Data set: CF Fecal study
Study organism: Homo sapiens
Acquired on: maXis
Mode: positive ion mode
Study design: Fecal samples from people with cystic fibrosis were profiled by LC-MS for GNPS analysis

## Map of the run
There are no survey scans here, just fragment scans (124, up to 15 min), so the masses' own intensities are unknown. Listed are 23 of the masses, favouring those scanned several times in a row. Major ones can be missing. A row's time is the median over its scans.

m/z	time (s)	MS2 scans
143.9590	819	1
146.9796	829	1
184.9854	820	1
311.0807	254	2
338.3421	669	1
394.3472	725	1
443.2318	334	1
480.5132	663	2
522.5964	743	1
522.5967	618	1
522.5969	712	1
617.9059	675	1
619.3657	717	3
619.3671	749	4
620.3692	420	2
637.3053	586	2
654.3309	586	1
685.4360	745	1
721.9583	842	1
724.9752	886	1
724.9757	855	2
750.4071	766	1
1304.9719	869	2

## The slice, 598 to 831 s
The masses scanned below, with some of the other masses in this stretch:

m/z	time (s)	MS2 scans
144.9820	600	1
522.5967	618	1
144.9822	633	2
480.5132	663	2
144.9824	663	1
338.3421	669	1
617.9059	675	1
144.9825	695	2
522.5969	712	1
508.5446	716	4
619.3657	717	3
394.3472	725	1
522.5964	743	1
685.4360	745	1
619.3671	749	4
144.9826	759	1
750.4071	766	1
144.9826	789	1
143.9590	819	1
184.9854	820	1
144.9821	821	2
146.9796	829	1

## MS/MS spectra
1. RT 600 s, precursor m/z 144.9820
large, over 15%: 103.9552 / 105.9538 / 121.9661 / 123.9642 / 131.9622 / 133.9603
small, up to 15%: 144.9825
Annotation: Reads as inorganic or metal-containing ion.

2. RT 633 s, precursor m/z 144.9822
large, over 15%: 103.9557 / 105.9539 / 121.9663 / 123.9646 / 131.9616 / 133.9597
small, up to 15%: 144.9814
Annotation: Reads as inorganic or metal-containing ion.

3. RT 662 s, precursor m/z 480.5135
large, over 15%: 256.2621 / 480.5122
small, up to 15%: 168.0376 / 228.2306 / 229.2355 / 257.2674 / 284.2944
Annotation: Tentatively N-hexadecylhexadecanamide, CCCCCCCCCCCCCCCCNC(=O)CCCCCCCCCCCCCCC or a related isomer (C32H65NO, [M+H]+).
Annotated peaks: 480.5122 C32H66NO+ (precursor) | 284.2944 C18H38NO+ | 256.2621 C16H34NO+ | 228.2306 C14H30NO+

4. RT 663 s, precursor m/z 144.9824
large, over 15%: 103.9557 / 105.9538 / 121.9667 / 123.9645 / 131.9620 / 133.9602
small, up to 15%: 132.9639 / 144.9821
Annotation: Reads as inorganic or metal-containing ion.

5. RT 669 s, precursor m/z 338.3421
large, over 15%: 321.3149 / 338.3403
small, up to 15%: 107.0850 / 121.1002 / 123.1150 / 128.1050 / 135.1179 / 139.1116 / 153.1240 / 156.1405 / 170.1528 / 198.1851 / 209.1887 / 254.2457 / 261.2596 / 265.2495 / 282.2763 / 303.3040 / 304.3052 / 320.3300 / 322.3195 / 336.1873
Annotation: Tentatively the lipid FA 22:1 amide (C22H43NO, [M+H]+).
Annotated peaks: 338.3403 C22H44NO+ (precursor) | 321.3149 C22H41O+ | 320.3300 C22H42N+ | 303.3040 C22H39+ | 209.1887 C14H25O+ | 198.1851 C12H24NO+ | 170.1528 C10H20NO+ | 139.1116 C9H15O+ | 121.1002 C9H13+ | 107.0850 C8H11+

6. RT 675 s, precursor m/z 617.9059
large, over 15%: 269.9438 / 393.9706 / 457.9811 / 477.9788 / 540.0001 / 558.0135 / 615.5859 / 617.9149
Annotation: Reads as inorganic or metal-containing ion.

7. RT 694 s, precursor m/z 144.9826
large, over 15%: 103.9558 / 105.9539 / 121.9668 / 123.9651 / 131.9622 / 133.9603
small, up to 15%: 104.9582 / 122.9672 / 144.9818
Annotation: Reads as inorganic or metal-containing ion.

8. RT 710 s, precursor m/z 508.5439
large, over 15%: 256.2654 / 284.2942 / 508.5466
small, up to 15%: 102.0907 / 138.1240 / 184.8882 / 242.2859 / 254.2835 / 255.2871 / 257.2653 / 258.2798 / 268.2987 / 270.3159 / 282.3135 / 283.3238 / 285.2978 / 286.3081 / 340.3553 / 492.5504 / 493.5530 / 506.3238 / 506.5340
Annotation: Tentative composition C34H70NO+.

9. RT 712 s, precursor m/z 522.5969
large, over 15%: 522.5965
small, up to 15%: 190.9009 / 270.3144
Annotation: Ion formula C36H76N+; adduct and structure open. This scan alone may not settle the call.
Annotated peaks: 522.5965 C36H76N+ (precursor) | 270.3144 C18H40N+

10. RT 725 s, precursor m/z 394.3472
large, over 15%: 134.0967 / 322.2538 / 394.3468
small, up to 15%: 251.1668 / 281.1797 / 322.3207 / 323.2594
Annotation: Tentatively DODPA, CC(C)(C)CC(C)(C)c1ccc(Nc2ccc(C(C)(C)CC(C)(C)C)cc2)cc1 (C28H43N, [M+H]+). Likely class: Benzene and substituted derivatives.
Ranked candidates for C28H43N [M+H]+: DODPA, CC(C)(C)CC(C)(C)c1ccc(Nc2ccc(C(C)(C)CC(C)(C)C)cc2)cc1: 0.67 | CCCCCC(C)(C)c1ccc(Nc2ccc(C(C)(C)CCCCC)cc2)cc1: 0.12 | CCC(C)(C)C(C)(C)c1ccc(Nc2ccc(C(C)(C)C(C)(C)CC)cc2)cc1: 0.04 | something else: 0.17
Annotated peaks: 394.3468 C28H44N+ (precursor) | 322.2538 C23H32N+ | 134.0967 C9H12N+

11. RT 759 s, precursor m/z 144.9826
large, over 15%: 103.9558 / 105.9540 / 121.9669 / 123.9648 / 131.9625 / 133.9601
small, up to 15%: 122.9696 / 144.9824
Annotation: Reads as inorganic or metal-containing ion.

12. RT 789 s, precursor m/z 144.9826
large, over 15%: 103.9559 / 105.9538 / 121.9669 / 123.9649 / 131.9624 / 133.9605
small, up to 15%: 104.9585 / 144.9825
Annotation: Reads as inorganic or metal-containing ion.

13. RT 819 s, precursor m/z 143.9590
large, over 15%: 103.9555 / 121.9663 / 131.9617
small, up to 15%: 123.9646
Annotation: Reads as inorganic or metal-containing ion.

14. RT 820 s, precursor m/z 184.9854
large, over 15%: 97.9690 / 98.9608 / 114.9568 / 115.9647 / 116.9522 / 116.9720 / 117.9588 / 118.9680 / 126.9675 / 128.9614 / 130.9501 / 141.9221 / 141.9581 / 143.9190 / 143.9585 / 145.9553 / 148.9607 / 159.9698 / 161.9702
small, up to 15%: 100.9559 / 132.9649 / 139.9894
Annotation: Reads as inorganic or metal-containing ion.

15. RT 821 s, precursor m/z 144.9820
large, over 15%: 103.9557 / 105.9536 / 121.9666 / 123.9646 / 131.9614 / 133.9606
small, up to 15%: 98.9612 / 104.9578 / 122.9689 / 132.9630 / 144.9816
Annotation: Reads as inorganic or metal-containing ion.

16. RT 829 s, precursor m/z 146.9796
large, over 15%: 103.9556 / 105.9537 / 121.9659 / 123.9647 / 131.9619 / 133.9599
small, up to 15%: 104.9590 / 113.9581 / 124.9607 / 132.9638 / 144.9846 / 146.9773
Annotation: Reads as inorganic or metal-containing ion.

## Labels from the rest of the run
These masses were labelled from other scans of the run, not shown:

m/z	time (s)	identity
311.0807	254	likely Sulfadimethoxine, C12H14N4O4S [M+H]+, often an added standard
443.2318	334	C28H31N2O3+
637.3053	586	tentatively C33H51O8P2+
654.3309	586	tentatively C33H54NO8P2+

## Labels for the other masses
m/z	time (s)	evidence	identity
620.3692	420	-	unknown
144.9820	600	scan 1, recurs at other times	probably an inorganic or metal-containing ion (perhaps background, or a peak's tail)
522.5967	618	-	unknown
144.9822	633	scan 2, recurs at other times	probably an inorganic or metal-containing ion (perhaps background, or a peak's tail)
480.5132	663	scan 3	tentatively N-hexadecylhexadecanamide or an isomer, C32H65NO [M+H]+, usually a lab contaminant
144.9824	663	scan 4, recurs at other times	probably an inorganic or metal-containing ion (perhaps background, or a peak's tail)
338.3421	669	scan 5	tentatively FA 22:1 amide, C22H43NO [M+H]+, usually a lab contaminant
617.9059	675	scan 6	probably an inorganic or metal-containing ion
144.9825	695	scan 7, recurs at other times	probably an inorganic or metal-containing ion (perhaps background, or a peak's tail)
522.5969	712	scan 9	probably C36H76N+
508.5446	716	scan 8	tentatively C34H70NO+
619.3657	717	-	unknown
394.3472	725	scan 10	tentatively DODPA, C28H43N [M+H]+, usually a lab contaminant
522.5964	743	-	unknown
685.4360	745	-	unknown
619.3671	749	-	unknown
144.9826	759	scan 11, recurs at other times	probably an inorganic or metal-containing ion (perhaps background, or a peak's tail)
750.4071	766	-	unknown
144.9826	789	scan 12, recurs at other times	probably an inorganic or metal-containing ion (perhaps background, or a peak's tail)
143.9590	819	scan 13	probably an inorganic or metal-containing ion
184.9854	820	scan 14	probably an inorganic or metal-containing ion
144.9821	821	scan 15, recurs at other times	probably an inorganic or metal-containing ion (perhaps background, or a peak's tail)
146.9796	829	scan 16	probably an inorganic or metal-containing ion
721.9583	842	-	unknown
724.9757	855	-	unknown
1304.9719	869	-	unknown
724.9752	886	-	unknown